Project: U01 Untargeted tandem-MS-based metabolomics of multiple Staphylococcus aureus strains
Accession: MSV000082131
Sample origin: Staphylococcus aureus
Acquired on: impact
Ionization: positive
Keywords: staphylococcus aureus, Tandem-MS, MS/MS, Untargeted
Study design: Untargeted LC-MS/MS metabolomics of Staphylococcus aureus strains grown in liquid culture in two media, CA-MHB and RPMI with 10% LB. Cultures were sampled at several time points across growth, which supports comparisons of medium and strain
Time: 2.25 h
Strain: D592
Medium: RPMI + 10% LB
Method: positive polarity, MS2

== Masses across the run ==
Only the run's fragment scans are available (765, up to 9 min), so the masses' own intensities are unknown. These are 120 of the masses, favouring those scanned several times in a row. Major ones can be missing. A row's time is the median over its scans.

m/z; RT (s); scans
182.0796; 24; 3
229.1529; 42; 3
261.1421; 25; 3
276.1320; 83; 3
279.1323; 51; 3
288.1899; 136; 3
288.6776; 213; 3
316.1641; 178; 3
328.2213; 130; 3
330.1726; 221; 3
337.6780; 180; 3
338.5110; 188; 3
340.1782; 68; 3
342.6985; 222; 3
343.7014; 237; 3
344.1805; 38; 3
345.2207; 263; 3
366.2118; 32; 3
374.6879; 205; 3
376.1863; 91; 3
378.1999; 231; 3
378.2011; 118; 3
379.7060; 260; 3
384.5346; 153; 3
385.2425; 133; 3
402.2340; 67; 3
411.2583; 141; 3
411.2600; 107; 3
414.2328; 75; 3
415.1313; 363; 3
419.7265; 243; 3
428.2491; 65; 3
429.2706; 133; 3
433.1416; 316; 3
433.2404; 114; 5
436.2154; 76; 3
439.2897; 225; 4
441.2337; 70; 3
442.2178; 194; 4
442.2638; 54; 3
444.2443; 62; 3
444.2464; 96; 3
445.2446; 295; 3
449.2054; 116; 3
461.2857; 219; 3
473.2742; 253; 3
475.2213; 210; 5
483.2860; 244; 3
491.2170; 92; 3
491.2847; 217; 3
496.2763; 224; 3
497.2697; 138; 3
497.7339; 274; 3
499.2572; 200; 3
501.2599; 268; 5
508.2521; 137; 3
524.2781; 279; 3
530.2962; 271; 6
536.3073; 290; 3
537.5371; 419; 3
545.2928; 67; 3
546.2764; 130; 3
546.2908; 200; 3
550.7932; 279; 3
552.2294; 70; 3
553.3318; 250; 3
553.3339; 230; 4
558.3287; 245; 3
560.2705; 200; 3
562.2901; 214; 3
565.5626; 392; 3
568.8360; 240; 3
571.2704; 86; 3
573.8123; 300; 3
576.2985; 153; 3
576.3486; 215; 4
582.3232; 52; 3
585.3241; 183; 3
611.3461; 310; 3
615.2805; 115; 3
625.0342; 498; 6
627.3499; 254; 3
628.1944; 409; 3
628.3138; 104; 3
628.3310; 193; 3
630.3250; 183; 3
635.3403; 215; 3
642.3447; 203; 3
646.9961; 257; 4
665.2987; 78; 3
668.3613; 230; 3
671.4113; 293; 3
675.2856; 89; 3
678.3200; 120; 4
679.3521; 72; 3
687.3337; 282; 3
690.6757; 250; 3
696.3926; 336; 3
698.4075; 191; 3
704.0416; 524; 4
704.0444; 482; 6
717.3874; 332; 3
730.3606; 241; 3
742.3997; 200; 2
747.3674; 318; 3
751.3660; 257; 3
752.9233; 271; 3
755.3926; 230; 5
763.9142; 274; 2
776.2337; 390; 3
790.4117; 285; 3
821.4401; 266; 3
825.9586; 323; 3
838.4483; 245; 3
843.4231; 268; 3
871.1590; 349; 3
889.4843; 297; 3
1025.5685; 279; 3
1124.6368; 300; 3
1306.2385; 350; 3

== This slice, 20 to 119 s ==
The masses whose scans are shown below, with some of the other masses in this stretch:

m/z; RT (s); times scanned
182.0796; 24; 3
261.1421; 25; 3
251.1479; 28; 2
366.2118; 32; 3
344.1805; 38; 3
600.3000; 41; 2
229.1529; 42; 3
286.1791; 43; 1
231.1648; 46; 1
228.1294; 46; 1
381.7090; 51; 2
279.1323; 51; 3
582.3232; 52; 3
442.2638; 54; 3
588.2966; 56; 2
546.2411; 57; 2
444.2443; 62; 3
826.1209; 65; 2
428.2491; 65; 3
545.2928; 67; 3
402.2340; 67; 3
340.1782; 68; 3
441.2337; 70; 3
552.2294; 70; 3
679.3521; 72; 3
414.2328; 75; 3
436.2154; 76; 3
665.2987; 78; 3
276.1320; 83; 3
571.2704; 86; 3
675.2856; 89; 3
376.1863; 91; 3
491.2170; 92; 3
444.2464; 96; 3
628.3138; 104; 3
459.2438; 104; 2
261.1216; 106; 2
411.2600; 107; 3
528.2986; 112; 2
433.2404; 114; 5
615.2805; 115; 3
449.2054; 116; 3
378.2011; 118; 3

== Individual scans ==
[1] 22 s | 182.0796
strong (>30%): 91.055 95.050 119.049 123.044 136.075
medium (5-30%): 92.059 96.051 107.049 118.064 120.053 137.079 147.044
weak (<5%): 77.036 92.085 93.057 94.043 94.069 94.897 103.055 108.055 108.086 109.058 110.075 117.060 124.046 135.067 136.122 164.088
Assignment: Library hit: Tyrosine; C9H11NO3; [M+H]+; NC(Cc1ccc(O)cc1)C(=O)O. Class: Carboxylic acids and derivatives.
Assigned peaks:
91.055 = C7H7+ benzyl/tropylium
107.049 = C7H7O+ hydroxybenzyl
119.049 = C8H7O+ (loss of CH5NO2)
123.044 = C7H7O2+ (loss of C2H5NO)
136.075 = C8H10NO+ tyrosine immonium

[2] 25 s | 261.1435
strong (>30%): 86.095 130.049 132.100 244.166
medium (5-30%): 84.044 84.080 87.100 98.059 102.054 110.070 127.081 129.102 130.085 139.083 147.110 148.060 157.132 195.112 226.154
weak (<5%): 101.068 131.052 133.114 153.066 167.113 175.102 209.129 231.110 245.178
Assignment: Likely formula C11H20N2O5 ([M+H]+, ion C11H21N2O5+). Confidence 0.97. Class: Carboxylic acids and derivatives.
Assigned peaks:
84.044 = C4H6NO+
84.080 = C5H10N+
86.095 = C5H12N+
98.059 = C5H8NO+
102.054 = C4H8NO2+
129.102 = C6H13N2O+
130.049 = C5H8NO3+
130.085 = C6H12NO2+
148.060 = C5H10NO4+
157.132 = C8H17N2O+
195.112 = C10H15N2O2+
Structure candidates for C11H20N2O5 [M+H]+, most likely first:
10% Glu-Leu, CC(C)CC(NC(=O)C(N)CCC(=O)O)C(=O)O
9% gamma-Glu-Ile, CCC(C)C(NC(=O)CCC(N)C(=O)O)C(=O)O
8% 2-[[(4S)-4-amino-4-carboxybutanoyl]amino]hexanoic acid, CCCCC(NC(=O)CCC(N)C(=O)O)C(=O)O
6% gamma-Glutamylleucine, CC(C)CC(NC(=O)CCC(N)C(=O)O)C(=O)O
67% something else

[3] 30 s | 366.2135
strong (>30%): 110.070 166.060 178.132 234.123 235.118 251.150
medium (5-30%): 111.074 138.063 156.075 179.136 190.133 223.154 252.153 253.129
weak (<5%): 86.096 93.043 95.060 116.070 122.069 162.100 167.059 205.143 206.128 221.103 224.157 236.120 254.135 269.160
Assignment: Likely formula C17H27N5O4 ([M+H]+, ion C17H28N5O4+). Confidence 1.00.
Assigned peaks:
110.070 = C5H8N3+
156.075 = C6H10N3O2+
166.060 = C7H8N3O2+
178.132 = C10H16N3+
190.133 = C11H16N3+
223.154 = C11H19N4O+
234.123 = C12H16N3O2+
235.118 = C11H15N4O2+
251.150 = C12H19N4O2+
253.129 = C11H17N4O3+
Structure candidates for C17H27N5O4 [M+H]+, most likely first:
47% CC(C)CC(N)C(=O)NC(Cc1cnc[nH]1)C(=O)N1CCCC1C(=O)O
11% CCC(C)C(N)C(=O)NC(Cc1cnc[nH]1)C(=O)N1CCCC1C(=O)O
42% something else

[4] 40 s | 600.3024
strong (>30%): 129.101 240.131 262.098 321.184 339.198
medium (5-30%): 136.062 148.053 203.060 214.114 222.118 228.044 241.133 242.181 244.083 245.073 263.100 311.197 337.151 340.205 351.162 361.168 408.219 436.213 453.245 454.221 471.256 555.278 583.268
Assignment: Likely formula C25H41N7O10 ([M+H]+, ion C25H42N7O10+). Confidence 0.93. Class: Peptidomimetics.
Assigned peaks:
136.062 = C5H6N5+
222.118 = C6H16N5O4+
244.083 = C11H10N5O2+
245.073 = C4H13N4O8+
337.151 = C15H21N4O5+
555.278 = C24H39N6O9+ (loss of CH3NO)
583.268 = C25H39N6O10+ (loss of NH3)
Structure candidates for C25H41N7O10 [M+H]+, most likely first:
15% CC(C)C(NC(=O)C(CCCCN)NC(=O)C1CCC(=O)N1)C(=O)NC(CC(N)=O)C(=O)NC(CCC(=O)O)C(=O)O (in silico)
85% something else

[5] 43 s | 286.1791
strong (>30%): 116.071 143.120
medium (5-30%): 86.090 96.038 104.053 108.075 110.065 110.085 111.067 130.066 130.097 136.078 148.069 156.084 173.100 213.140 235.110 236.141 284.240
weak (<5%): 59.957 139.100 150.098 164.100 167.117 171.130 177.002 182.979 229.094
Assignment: Likely formula C18H23NO2 ([M+H]+, ion C18H24NO2+). Confidence 0.72.
Assigned peaks:
116.071 = C5H10NO2+
236.141 = C17H18N+

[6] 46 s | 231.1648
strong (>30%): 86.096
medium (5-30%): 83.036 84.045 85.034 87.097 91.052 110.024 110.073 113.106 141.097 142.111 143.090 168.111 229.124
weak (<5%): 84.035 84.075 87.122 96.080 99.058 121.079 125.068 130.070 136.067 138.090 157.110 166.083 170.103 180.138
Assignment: Fragments with one fitting formula: 86.096 C5H12N+. Often a marker: 86.096 (leucine or isoleucine immonium); isomers are possible. Formula: undetermined. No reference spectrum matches.

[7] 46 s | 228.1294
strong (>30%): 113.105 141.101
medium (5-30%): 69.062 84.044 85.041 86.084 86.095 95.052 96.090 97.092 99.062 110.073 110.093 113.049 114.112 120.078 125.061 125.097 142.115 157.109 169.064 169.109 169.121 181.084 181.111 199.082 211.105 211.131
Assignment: Fragments with one fitting formula: 86.095 C5H12N+. Often a marker: 86.095 (leucine or isoleucine immonium); isomers are possible. Formula: undetermined. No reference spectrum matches.

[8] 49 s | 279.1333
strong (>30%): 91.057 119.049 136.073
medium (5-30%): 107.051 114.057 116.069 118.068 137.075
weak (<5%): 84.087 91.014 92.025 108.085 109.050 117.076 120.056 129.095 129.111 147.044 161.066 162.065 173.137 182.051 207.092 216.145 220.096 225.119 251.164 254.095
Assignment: [M+H]+ of C14H18N2O4: tyrosyl-proline, NC(Cc1ccc(O)cc1)C(=O)N1CCCC1C(=O)O, or an isomer much like it. Confidence 0.91. Class: Carboxylic acids and derivatives.
Assigned peaks:
116.069 = C5H10NO2+
119.049 = C8H7O+
147.044 = C9H7O2+
220.096 = C12H14NO3+ (loss of C2H5NO)

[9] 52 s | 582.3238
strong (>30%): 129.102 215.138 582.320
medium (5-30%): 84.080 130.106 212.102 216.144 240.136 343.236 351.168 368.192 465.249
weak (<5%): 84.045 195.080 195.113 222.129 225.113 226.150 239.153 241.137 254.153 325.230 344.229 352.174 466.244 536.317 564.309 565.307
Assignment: Likely formula C26H43N7O8 ([M+H]+, ion C26H44N7O8+). Confidence 0.97. Class: Polypeptides.
Assigned peaks:
84.080 = C5H10N+
129.102 = C6H13N2O+
212.102 = C9H14N3O3+
215.138 = C10H19N2O3+
240.136 = C16H18NO+
343.236 = C21H31N2O2+
351.168 = C16H23N4O5+
368.192 = C16H26N5O5+
582.320 = C26H44N7O8+ (precursor)

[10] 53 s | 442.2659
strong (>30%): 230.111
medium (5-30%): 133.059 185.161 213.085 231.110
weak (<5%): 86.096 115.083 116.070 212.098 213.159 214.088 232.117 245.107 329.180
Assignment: Likely formula C20H35N5O6 ([M+H]+, ion C20H36N5O6+). Confidence 1.00.
Assigned peaks:
86.096 = C5H12N+
230.111 = C9H16N3O4+
Structure candidates for C20H35N5O6 [M+H]+, most likely first:
10% CCC(C)C(N)C(=O)NC(C(=O)N1CCCC1C(=O)NC(CC(N)=O)C(=O)O)C(C)C (in silico)
7% CC(C)CC(N)C(=O)NC(C(=O)N1CCCC1C(=O)NC(CC(N)=O)C(=O)O)C(C)C (in silico)
83% something else

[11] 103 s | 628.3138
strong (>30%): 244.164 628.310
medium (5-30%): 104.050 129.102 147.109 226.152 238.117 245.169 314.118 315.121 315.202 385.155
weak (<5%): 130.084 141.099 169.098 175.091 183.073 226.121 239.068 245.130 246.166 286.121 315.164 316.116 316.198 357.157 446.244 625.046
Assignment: Likely formula C27H45N7O8S ([M+H]+, ion C27H46N7O8S+). Confidence 0.90. Class: Polypeptides. This scan alone may not settle the call.
Assigned peaks:
104.050 = C7H6N+
129.102 = C6H13N2O+
238.117 = C11H16N3O3+
244.164 = C11H22N3O3+
315.202 = C14H27N4O4+
385.155 = C16H25N4O5S+
628.310 = C27H46N7O8S+ (precursor)
Structure candidates for C27H45N7O8S [M+H]+, most likely first:
18% CSCCC(NC(=O)C(C)NC(=O)C1CCC(=O)N1)C(=O)NC(C)C(=O)N1CCCC1C(=O)NC(CCCCN)C(=O)O (in silico)
82% something else

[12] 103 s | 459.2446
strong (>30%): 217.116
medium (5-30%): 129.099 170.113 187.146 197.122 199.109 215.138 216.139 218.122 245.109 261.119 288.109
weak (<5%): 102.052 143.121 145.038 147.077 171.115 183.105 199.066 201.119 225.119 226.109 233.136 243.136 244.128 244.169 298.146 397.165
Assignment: Likely formula C20H34N4O8 ([M+H]+, ion C20H35N4O8+). Confidence 0.91. Class: Polypeptides. This scan alone may not settle the call.
Assigned peaks:
187.146 = C14H19+
197.122 = C5H17N4O4+
215.138 = C10H19N2O3+
217.116 = C9H17N2O4+
225.119 = C6H17N4O5+
243.136 = C16H19O2+
245.109 = C5H17N4O7+
288.109 = C12H18NO7+
Structure candidates for C20H34N4O8 [M+H]+, most likely first:
8% CCC(C)C(NC(=O)C(N)CCC(=O)O)C(=O)N1CCCC1C(=O)NC(C(=O)O)C(C)O (in silico)
5% CC(C)CC(NC(=O)C(N)CCC(=O)O)C(=O)N1CCCC1C(=O)NC(C(=O)O)C(C)O (in silico)
87% something else

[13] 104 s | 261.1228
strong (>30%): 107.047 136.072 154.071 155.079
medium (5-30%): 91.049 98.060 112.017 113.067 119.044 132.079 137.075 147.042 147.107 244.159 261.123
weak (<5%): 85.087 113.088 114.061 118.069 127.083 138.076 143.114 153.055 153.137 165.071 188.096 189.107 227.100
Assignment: Ion formula C14H17N2O3+; adduct and structure open. This scan alone may not settle the call. Much of the strong signal is not assigned to this ion.

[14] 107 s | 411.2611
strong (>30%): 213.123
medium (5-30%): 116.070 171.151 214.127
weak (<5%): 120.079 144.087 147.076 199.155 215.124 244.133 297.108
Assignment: [M+H]+ of C20H34N4O5; probably CC(C)C(N)C(=O)NC(C(=O)N1CCCC1C(=O)N1CCCC1C(=O)O)C(C)C or a near isomer. Confidence 0.78. Class: Polypeptides.
Assigned peaks:
116.070 = C5H10NO2+
213.123 = C10H17N2O3+

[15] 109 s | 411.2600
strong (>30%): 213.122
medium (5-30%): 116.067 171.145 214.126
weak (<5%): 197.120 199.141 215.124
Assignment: [M+H]+ of C20H34N4O5; probably CC(C)C(N)C(=O)NC(C(=O)N1CCCC1C(=O)N1CCCC1C(=O)O)C(C)C or a near isomer. Confidence 0.78. Class: Polypeptides.
Assigned peaks:
213.122 = C10H17N2O3+

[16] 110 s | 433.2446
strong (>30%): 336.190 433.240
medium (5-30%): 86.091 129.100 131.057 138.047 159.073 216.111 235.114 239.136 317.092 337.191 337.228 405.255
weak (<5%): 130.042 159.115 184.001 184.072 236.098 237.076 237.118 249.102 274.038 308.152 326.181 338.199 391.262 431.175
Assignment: Likely formula C20H34N4O5 ([M+Na]+, ion C20H34N4NaO5+). This scan alone may not settle the call. Confidence 0.78.
Assigned peaks:
159.073 = C4H12N2NaO3+
159.115 = C12H15+
235.114 = C9H16N4NaO2+
236.098 = C9H15N3NaO3+
326.181 = C17H25N3NaO2+
433.240 = C20H34N4NaO5+ (precursor)
Structure candidates for C20H34N4O5 [M+Na]+, most likely first:
46% CC(C)C(N)C(=O)NC(C(=O)N1CCCC1C(=O)N1CCCC1C(=O)O)C(C)C
54% something else

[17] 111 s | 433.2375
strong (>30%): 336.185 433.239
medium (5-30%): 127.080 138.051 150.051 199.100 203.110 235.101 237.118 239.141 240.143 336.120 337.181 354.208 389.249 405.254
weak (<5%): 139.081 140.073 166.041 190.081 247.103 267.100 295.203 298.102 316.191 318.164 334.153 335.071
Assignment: Ion formula probably C20H34N4NaO5+. This scan alone may not settle the call. Confidence 0.67.
Assigned peaks:
203.110 = C5H16N4NaO3+
316.191 = C19H26NO3+
318.164 = C16H25NNaO4+
336.185 = C15H27N3NaO4+ (loss of C5H7NO)
337.181 = C14H26N4NaO4+ (loss of C6H8O)
389.249 = C19H34N4NaO3+ (loss of CO2)
433.239 = C20H34N4NaO5+ (precursor)
Structure candidates for C20H34N4O5 [M+Na]+, most likely first:
40% CC(C)C(N)C(=O)NC(C(=O)N1CCCC1C(=O)N1CCCC1C(=O)O)C(C)C
60% something else

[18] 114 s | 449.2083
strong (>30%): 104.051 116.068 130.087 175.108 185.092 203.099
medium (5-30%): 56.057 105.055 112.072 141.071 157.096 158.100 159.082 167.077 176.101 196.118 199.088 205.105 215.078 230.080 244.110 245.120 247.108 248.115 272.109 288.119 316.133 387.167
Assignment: [M+H]+ of C18H32N4O7S; a weak lead is CSCCC(NC(=O)C(NC(=O)C(N)C(C)O)C(C)O)C(=O)N1CCCC1C(=O)O or something close to it. Confidence 0.54. Class: Carboxylic acids and derivatives. This scan alone may not settle the call.
Assigned peaks:
130.087 = C6H12NO2+
157.096 = C7H13N2O2+
175.108 = C7H15N2O3+
176.101 = C6H14N3O3+
185.092 = C8H13N2O3+
196.118 = C7H18NO5+
199.088 = C9H15N2OS+
215.078 = C4H15N4O4S+
245.120 = C12H21O3S+
247.108 = C10H19N2O3S+
272.109 = C16H18NOS+
316.133 = C13H22N3O4S+
387.167 = C16H27N4O5S+ (loss of C2H6O2)

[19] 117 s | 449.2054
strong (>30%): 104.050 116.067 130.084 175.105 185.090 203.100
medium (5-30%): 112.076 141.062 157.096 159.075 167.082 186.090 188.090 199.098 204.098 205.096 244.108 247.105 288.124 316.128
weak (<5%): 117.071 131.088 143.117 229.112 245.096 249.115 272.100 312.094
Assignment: [M+H]+ of C18H32N4O7S; a weak lead is CSCCC(NC(=O)C(NC(=O)C(N)C(C)O)C(C)O)C(=O)N1CCCC1C(=O)O or something close to it. Confidence 0.58. Class: Carboxylic acids and derivatives.
Assigned peaks:
112.076 = C6H10NO+
143.117 = C7H15N2O+
157.096 = C7H13N2O2+
159.075 = C6H11N2O3+
167.082 = C8H11N2O2+
185.090 = C8H13N2O3+
186.090 = C12H12NO+
188.090 = C8H14NO4+
203.100 = C8H15N2O4+
205.096 = C11H13N2O2+
249.115 = C11H21O4S+
316.128 = C16H18N3O4+

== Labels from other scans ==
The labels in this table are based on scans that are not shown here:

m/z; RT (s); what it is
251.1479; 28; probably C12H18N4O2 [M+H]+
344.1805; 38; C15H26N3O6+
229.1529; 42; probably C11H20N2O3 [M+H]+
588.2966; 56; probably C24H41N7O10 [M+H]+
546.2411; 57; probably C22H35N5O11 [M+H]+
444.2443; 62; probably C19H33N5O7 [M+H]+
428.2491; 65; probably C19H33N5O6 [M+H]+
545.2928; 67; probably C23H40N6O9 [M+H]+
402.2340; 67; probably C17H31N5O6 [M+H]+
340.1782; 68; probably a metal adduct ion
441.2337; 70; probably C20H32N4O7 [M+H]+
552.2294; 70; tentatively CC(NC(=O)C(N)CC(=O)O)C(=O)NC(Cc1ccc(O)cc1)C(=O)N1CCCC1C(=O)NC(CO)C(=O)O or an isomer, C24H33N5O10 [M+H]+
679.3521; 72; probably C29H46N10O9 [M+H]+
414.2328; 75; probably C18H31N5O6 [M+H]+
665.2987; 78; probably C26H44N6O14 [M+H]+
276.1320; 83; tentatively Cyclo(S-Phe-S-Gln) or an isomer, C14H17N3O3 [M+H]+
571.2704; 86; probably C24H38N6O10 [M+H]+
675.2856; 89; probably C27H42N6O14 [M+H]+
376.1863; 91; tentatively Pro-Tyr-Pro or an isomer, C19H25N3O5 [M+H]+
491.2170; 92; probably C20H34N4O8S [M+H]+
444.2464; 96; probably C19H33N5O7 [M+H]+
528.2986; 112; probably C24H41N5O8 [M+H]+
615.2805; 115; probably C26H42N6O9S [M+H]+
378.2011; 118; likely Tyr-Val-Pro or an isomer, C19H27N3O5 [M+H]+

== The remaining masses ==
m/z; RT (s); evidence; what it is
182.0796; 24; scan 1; putatively Tyrosine, C9H11NO3 [M+H]+
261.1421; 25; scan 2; probably C11H20N2O5 [M+H]+
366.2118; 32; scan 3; probably C17H27N5O4 [M+H]+
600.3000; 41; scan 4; probably C25H41N7O10 [M+H]+
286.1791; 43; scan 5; probably C18H23NO2 [M+H]+
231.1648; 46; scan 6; unknown
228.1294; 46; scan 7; unknown
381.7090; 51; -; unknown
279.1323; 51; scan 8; tyrosyl-proline or an isomer, C14H18N2O4 [M+H]+
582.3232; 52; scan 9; probably C26H43N7O8 [M+H]+
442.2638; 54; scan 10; probably C20H35N5O6 [M+H]+
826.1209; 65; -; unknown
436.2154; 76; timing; probably [M+Na]+ of the molecule that gives 414.2328 (C18H31N5O6)
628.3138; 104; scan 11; probably C27H45N7O8S [M+H]+
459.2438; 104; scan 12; probably C20H34N4O8 [M+H]+
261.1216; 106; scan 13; probably C14H17N2O3+ (the spectrum may be mixed)
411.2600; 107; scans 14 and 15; likely CC(C)C(N)C(=O)NC(C(=O)N1CCCC1C(=O)N1CCCC1C(=O)O)C(C)C or an isomer, C20H34N4O5 [M+H]+
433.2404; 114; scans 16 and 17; probably C20H34N4O5 [M+Na]+
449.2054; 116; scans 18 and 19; tentatively CSCCC(NC(=O)C(NC(=O)C(N)C(C)O)C(C)O)C(=O)N1CCCC1C(=O)O or an isomer, C18H32N4O7S [M+H]+

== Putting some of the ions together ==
- At 75 s, 2 masses probably come from one molecule, C18H31N5O6: 414.2328 [M+H]+ and 436.2154 [M+Na]+.